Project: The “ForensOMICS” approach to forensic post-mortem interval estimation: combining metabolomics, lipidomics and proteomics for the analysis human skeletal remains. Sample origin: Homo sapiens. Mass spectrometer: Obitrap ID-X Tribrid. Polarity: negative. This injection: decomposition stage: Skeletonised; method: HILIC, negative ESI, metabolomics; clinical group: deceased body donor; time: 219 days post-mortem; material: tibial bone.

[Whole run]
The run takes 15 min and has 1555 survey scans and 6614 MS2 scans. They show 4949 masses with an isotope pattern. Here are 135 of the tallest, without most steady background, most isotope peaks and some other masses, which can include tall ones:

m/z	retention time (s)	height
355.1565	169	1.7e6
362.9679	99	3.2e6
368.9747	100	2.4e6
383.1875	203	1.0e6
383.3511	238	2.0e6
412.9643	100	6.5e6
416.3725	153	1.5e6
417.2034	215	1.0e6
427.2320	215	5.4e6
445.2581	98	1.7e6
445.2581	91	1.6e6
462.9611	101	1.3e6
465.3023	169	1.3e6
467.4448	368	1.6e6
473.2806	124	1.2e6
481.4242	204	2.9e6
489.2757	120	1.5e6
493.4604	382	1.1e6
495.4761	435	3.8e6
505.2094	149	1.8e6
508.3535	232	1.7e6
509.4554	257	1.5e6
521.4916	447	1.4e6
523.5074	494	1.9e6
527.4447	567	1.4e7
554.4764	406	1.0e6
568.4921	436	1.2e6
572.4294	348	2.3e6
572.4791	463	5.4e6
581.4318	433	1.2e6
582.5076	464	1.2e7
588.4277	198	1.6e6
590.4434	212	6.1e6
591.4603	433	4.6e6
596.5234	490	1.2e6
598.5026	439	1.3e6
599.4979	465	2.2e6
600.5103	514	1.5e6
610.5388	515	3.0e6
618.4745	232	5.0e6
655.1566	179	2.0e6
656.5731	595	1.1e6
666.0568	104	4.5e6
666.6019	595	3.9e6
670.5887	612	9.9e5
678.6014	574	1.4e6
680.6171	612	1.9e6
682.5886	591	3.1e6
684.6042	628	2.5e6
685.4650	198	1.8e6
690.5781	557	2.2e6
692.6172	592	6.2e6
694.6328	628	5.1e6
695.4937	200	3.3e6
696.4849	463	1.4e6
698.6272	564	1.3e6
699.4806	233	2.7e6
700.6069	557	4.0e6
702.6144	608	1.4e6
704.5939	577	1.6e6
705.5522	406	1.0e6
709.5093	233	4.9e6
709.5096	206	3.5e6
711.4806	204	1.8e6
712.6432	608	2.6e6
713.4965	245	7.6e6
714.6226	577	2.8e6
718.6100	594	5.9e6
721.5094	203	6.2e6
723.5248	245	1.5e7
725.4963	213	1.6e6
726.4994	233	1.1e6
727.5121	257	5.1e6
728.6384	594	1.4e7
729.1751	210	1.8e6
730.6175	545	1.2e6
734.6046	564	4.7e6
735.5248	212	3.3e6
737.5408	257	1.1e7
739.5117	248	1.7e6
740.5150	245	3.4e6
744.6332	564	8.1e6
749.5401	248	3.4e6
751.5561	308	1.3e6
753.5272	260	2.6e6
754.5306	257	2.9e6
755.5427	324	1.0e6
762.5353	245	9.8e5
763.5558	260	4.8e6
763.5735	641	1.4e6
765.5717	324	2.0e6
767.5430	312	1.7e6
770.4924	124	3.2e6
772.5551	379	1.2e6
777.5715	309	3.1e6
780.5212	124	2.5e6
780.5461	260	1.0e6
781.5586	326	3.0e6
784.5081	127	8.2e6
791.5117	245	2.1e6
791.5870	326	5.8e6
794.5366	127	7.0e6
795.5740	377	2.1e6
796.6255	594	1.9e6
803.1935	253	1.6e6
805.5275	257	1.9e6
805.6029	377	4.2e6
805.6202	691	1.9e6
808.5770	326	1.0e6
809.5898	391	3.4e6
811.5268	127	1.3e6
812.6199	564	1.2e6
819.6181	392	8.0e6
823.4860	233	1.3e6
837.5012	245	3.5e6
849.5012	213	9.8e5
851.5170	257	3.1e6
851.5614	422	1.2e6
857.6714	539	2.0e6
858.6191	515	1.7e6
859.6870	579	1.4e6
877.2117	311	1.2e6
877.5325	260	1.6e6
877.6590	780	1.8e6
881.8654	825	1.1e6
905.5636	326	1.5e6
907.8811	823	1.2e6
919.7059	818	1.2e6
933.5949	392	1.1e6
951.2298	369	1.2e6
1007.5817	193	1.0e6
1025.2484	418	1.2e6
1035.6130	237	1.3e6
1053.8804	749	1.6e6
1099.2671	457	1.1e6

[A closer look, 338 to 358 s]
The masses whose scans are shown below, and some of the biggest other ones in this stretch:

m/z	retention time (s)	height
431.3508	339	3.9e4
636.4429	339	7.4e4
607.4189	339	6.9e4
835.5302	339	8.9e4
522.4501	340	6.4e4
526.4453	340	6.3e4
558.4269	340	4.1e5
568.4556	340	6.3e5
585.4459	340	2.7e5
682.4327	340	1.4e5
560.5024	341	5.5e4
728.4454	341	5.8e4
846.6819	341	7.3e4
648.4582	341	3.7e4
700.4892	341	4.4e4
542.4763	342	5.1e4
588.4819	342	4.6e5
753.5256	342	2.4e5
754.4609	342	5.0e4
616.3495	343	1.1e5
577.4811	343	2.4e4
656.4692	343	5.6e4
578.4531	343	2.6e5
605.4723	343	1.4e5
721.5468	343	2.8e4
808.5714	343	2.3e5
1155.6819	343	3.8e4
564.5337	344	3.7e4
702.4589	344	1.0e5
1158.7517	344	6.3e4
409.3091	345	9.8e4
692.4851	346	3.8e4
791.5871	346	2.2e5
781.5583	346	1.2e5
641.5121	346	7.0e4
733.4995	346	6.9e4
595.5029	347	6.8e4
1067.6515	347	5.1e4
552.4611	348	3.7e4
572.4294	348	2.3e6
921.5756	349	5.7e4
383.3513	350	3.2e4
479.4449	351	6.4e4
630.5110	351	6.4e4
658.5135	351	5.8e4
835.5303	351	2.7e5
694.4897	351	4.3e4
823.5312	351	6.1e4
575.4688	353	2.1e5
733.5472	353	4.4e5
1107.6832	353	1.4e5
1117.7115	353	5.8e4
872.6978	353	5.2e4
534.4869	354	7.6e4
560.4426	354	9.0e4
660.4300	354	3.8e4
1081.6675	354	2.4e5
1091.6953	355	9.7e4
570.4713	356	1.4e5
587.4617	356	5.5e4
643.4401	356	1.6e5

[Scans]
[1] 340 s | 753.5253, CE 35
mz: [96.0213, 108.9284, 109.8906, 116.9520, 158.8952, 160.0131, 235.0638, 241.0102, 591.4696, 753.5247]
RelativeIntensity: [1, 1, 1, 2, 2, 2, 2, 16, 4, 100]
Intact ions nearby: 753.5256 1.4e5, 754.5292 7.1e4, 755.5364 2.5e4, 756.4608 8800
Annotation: Tentative composition C39H78O11P-.
Peak formulas, by exact mass:
  753.5247 = precursor
  591.4696 = C33H68O6P-
  241.0102 = C6H10O8P-

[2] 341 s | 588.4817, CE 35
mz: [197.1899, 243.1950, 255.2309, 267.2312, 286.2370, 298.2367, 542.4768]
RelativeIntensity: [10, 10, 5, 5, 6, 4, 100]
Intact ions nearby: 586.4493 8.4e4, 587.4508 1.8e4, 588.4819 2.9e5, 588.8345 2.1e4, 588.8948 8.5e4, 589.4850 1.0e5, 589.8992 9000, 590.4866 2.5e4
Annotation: Composition C33H66NO7-; not identified further. Likely class: Sphingolipids.
Peak formulas, by exact mass:
  542.4768 = C32H64NO5-
  298.2367 = C17H32NO3-
  286.2370 = C16H32NO3-
  267.2312 = C17H31O2-
  255.2309 = C16H31O2-
  243.1950 = C14H27O3-
  197.1899 = C13H25O-

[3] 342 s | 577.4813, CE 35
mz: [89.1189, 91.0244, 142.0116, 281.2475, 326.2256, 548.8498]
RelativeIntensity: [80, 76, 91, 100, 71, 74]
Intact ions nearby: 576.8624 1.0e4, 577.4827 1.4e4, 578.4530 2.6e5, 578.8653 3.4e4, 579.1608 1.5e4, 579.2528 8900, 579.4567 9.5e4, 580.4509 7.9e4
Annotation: Composition C36H65O5-; not identified further. This scan alone may not settle the call. Much of the strong signal is not assigned to this ion.

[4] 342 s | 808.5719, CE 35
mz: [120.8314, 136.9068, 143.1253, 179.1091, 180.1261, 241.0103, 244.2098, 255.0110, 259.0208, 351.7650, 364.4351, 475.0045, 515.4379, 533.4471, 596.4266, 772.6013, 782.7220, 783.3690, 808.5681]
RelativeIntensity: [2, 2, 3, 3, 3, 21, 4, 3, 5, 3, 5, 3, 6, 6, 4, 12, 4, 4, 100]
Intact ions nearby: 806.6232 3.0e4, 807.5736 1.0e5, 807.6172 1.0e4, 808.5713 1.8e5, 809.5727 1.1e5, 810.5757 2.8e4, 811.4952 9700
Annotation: Likely the lipid PI-Cer 36:0;O2 (C42H84NO11P, [M-H]-).

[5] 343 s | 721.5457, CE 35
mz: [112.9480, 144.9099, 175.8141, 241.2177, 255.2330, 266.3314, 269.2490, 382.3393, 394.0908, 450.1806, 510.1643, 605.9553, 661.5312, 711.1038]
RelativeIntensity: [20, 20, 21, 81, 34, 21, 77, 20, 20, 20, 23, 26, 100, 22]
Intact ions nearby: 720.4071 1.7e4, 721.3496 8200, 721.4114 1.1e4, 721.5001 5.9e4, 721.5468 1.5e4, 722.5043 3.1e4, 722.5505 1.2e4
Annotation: Composition C38H78N2O8P-; not identified further. This scan alone may not settle the call. The spectrum may be mixed.

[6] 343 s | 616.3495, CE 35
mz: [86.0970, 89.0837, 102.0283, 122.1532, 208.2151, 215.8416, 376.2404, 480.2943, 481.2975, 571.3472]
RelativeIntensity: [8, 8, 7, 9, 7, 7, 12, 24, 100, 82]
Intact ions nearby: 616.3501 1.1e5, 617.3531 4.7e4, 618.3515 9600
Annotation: Ranked ion formulas (unconfirmed): C34H50NO9- 0.39. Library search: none.

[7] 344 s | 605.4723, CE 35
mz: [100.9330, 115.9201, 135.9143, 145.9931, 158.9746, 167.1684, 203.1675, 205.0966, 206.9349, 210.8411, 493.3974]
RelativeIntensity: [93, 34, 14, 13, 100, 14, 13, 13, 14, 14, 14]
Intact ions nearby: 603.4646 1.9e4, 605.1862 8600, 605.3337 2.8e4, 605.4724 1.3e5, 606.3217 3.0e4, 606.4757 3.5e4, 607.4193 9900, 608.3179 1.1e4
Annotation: Tentative composition C37H63O6-. The selected precursor is its M+2 isotope peak.

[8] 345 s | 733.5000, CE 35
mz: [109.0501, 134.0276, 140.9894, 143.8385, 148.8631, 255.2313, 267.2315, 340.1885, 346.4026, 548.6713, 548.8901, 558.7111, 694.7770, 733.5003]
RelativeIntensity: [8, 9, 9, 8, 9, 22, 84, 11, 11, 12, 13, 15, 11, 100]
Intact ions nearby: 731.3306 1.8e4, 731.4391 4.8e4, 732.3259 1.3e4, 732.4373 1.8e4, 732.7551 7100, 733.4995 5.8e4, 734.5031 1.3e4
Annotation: C39H74O10P-; most likely C39H75O10P as [M-H]-. No structure assigned.
Peak formulas, by exact mass:
  733.5003 = precursor
  267.2315 = C17H31O2-
  255.2313 = C16H31O2-
  109.0501 = C3H9O4-

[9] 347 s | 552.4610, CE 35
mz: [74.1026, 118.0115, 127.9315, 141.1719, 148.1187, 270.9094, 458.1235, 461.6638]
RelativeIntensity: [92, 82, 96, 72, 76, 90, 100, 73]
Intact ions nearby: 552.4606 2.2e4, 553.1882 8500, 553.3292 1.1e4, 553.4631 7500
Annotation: Tentative composition C33H62NO5-. This scan alone may not settle the call. Much of the strong signal is not assigned to this ion.

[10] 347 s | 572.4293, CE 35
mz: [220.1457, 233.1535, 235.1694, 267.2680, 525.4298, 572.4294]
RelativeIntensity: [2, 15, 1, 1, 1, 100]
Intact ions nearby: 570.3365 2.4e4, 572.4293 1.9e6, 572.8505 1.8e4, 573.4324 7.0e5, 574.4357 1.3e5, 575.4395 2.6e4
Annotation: Tentative composition C35H58NO5-.
Peak formulas, by exact mass:
  572.4294 = precursor
  267.2680 = C18H35O-
  235.1694 = C15H23O2-
  233.1535 = C15H21O2-

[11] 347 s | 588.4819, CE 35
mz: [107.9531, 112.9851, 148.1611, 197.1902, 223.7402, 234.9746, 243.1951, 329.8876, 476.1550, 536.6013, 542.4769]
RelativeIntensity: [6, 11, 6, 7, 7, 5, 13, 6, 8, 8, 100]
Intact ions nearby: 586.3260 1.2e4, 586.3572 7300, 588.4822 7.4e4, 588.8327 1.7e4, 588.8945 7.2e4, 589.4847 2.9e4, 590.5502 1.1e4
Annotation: Tentative composition C33H66NO7-. This scan alone may not settle the call. The spectrum may be mixed.
Peak formulas, by exact mass:
  542.4769 = C32H64NO5-
  243.1951 = C14H27O3-
  197.1902 = C13H25O-

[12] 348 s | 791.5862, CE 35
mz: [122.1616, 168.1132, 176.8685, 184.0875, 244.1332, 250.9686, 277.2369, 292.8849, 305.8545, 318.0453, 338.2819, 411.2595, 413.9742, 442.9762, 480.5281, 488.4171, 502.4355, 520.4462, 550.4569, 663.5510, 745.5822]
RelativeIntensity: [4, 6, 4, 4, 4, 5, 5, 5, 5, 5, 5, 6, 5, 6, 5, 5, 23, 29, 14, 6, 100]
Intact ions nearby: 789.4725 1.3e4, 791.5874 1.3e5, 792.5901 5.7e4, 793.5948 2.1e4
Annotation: Tentative composition C42H84N2O9P-. This scan alone may not settle the call.
Peak formulas, by exact mass:
  745.5822 = C41H82N2O7P-
  550.4569 = C30H65NO5P-
  520.4462 = C29H63NO4P-
  502.4355 = C29H61NO3P-
  277.2369 = C15H33O4-

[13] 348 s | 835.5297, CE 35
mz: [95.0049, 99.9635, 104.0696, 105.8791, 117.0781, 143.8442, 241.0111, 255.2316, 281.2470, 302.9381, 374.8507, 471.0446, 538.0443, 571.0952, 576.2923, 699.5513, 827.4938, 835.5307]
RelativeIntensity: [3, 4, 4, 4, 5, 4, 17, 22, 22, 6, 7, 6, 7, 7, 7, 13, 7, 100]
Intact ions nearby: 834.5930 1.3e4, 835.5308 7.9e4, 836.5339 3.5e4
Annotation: [M-H]- of PI 16:0_18:1, C43H81O13P (rule-based lipid annotation).
Peak formulas, by exact mass:
  835.5307 = precursor
  302.9381 = C5H4O13P-
  281.2470 = C18H33O2-
  255.2316 = C16H31O2-

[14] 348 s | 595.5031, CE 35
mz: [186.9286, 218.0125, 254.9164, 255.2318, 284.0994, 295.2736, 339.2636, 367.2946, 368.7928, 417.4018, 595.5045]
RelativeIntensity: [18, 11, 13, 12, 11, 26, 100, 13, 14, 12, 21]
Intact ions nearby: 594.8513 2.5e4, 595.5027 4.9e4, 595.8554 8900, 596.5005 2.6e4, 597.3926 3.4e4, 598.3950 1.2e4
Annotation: [M-H]- of C35H68N2O5; a weak lead is CCCCCCCCCCCCCCCC(=O)OC(CCCCCC)CCCCCCC(=O)NC(CCCN)C(=O)O or something close to it. Likely class: Carboxylic acids and derivatives.
Peak formulas, by exact mass:
  595.5045 = precursor
  417.4018 = C24H53N2O3-
  367.2946 = C21H39N2O3-
  339.2636 = C19H35N2O3-
  295.2736 = C18H35N2O-
  255.2318 = C16H31O2-
Chance of each structure for C35H68N2O5 [M-H]-:
  CCCCCCCCCCCCCCCC(=O)OC(CCCCCC)CCCCCCC(=O)NC(CCCN)C(=O)O 28%
  CCCCCCCCCCCCCCCC(=O)OC(CCCCCCCCCCC)CC(=O)NC(CCCN)C(=O)O (in silico) 7%
  other 65%

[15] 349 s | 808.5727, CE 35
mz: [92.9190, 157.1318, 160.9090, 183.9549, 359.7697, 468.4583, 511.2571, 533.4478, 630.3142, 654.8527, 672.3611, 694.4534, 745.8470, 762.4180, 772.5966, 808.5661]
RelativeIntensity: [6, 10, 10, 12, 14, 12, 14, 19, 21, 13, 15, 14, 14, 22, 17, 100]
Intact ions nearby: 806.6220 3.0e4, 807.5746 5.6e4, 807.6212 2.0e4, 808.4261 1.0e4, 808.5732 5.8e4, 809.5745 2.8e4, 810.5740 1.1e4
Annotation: Tentative composition C42H83NO11P-. This scan alone may not settle the call.

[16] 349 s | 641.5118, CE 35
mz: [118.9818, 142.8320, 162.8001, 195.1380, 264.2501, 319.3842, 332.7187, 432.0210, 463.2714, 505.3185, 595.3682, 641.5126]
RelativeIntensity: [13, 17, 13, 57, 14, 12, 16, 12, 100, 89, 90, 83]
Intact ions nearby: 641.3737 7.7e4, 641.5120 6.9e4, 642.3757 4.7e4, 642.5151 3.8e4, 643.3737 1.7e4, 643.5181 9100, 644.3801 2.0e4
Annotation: Composition C36H69N2O7-; not identified further. Another ion of the same compound would help confirm this. Much of the strong signal is not assigned to this ion. The spectrum may be mixed.

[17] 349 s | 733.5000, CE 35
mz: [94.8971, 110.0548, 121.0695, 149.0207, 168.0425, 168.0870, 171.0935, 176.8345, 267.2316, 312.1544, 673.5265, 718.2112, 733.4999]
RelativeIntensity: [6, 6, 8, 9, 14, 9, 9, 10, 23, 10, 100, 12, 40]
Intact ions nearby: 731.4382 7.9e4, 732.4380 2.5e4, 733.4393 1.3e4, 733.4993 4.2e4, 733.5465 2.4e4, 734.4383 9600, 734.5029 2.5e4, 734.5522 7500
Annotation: Tentative composition C39H74O10P-. This scan alone may not settle the call.

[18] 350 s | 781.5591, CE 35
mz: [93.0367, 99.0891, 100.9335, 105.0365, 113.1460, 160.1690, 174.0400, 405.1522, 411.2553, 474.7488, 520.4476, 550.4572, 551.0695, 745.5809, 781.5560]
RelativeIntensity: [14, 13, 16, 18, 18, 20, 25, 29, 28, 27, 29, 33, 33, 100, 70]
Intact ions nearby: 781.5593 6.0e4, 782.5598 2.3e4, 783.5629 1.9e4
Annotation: Mass differences fit HCl to 745.5809. No formula scored well. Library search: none.

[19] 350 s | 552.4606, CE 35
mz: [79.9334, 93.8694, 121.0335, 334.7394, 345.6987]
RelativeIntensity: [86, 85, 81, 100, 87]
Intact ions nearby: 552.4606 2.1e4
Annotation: Tentative composition C33H62NO5-. This scan alone may not settle the call. Much of the strong signal is not assigned to this ion.

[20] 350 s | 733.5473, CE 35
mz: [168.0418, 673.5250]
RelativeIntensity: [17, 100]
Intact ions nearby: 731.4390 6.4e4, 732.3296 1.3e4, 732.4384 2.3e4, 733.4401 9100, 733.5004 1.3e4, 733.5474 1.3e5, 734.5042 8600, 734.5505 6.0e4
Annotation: SM 33:1;O2, C38H77N2O6P, [M+HCOO]-; sphingomyelin by its class-specific fragments.
Peak formulas, by exact mass:
  673.5250 = C37H74N2O6P-
  168.0418 = C4H11NO4P-

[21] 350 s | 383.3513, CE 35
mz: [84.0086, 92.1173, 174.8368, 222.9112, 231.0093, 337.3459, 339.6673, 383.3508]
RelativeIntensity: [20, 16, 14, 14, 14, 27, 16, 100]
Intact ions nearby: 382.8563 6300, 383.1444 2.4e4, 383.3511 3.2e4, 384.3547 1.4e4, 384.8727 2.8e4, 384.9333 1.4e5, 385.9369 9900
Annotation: Tentative composition C24H47O3-. This scan alone may not settle the call.

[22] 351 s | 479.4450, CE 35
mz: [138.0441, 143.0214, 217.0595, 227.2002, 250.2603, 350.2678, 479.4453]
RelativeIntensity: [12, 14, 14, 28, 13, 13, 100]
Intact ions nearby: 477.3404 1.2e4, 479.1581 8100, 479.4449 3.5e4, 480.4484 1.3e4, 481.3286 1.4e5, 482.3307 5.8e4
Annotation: Tentative composition C31H59O3-. This scan alone may not settle the call.

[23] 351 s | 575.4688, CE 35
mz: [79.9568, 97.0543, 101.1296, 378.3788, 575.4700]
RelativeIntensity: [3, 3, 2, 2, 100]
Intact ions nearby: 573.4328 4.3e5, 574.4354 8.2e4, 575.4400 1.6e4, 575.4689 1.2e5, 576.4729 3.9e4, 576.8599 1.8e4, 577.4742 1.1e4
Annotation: Tentative composition C36H63O5-. Another ion of the same compound would help confirm this.

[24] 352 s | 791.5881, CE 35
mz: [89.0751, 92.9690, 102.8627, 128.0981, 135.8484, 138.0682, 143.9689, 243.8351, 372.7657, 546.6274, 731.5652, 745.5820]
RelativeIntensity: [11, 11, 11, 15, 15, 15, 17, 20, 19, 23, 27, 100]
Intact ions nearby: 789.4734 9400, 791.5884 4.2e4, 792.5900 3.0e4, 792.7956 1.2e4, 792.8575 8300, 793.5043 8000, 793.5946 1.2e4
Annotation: Tentative composition C42H84N2O9P-. This scan alone may not settle the call.
Peak formulas, by exact mass:
  745.5820 = C41H82N2O7P-
  731.5652 = C40H80N2O7P-

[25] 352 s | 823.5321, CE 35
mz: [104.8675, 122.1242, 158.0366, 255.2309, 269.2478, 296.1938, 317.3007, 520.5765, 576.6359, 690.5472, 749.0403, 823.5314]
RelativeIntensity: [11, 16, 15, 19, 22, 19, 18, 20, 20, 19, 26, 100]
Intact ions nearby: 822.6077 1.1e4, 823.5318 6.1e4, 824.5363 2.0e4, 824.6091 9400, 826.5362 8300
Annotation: Tentative composition C42H80O13P-.

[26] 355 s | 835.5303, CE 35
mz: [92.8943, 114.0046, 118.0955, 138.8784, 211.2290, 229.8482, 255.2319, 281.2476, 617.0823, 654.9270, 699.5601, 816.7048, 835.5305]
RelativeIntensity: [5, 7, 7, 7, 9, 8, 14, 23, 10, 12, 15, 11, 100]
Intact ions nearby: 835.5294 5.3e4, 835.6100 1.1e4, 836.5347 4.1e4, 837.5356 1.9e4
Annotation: Composition C43H80O13P-; not identified further. This scan alone may not settle the call.

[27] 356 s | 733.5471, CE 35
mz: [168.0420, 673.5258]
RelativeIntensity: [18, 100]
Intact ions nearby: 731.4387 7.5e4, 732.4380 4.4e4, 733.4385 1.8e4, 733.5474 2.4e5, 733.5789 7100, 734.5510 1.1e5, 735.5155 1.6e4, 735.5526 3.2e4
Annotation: SM 33:1;O2, C38H77N2O6P, [M+HCOO]-; sphingomyelin by its class-specific fragments. Only the total of carbons and double bonds is known.
Peak formulas, by exact mass:
  673.5258 = C37H74N2O6P-
  168.0420 = C4H11NO4P-

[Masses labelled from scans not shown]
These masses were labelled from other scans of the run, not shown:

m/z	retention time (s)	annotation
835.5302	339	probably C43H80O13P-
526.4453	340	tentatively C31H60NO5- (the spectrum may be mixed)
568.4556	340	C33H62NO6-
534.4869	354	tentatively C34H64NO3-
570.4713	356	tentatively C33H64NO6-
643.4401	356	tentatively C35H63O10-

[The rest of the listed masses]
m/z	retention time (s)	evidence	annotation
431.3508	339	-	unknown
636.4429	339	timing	probably [M+HCOO+HCOONa]- of the molecule that gives 568.4556 (C32H61NO4)
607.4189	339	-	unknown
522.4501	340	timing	probably [M-H]- of the molecule that gives 568.4556 (C32H61NO4)
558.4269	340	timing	probably [M+Cl]- of the molecule that gives 568.4556 (C32H61NO4)
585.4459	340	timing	probably [M+NO3]- of the molecule that gives 568.4556 (C32H61NO4)
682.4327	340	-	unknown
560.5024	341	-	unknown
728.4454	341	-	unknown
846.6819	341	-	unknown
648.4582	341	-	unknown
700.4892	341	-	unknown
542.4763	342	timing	probably [M-H]- of the molecule that gives 588.4819 (C32H65NO5)
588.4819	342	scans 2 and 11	C33H66NO7-, which with 542.4763 and 656.4692 fits [M+HCOO]- of C32H65NO5
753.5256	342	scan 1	tentatively C39H78O11P-
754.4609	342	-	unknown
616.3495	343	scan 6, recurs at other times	unknown (perhaps background, or a peak's tail)
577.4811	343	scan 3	probably C36H65O5- (the spectrum may be mixed)
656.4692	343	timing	probably [M+HCOO+HCOONa]- of the molecule that gives 588.4819 (C32H65NO5)
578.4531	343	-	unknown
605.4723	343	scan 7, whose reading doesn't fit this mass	unknown
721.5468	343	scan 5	probably C38H78N2O8P- (the spectrum may be mixed)
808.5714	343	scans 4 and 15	likely PI-Cer 36:0;O2, C42H84NO11P [M-H]-
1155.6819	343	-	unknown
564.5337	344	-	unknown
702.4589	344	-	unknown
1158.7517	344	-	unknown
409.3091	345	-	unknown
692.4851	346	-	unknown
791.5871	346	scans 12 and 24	tentatively C42H84N2O9P-
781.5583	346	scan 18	unknown
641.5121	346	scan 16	probably C36H69N2O7- (the spectrum may be mixed)
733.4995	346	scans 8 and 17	probably C39H75O10P [M-H]-
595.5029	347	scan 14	tentatively CCCCCCCCCCCCCCCC(=O)OC(CCCCCC)CCCCCCC(=O)NC(CCCN)C(=O)O or an isomer, C35H68N2O5 [M-H]-
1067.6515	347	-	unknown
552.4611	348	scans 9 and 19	tentatively C33H62NO5- (the spectrum may be mixed)
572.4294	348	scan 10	tentatively C35H58NO5-
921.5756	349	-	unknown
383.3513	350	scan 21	tentatively C24H47O3-
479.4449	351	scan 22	tentatively C31H59O3-
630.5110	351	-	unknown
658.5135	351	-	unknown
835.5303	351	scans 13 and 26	PI 16:0_18:1, C43H81O13P [M-H]-
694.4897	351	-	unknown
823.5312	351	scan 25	tentatively C42H80O13P-
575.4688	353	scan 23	tentatively C36H63O5-
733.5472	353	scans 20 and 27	SM 33:1;O2, C38H77N2O6P [M+HCOO]-
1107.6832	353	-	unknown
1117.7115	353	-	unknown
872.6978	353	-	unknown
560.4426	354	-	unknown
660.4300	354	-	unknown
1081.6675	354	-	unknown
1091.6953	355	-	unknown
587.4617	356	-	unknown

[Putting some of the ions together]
- At 340 s, 5 masses probably come from one molecule, C32H61NO4: 568.4556 [M+HCOO]-, 522.4501 [M-H]-, 558.4269 [M+Cl]-, 585.4459 [M+NO3]- and 636.4429 [M+HCOO+HCOONa]-.
- At 342 s, 3 masses probably come from one molecule, C32H65NO5: 588.4819 [M+HCOO]-, 542.4763 [M-H]- and 656.4692 [M+HCOO+HCOONa]-.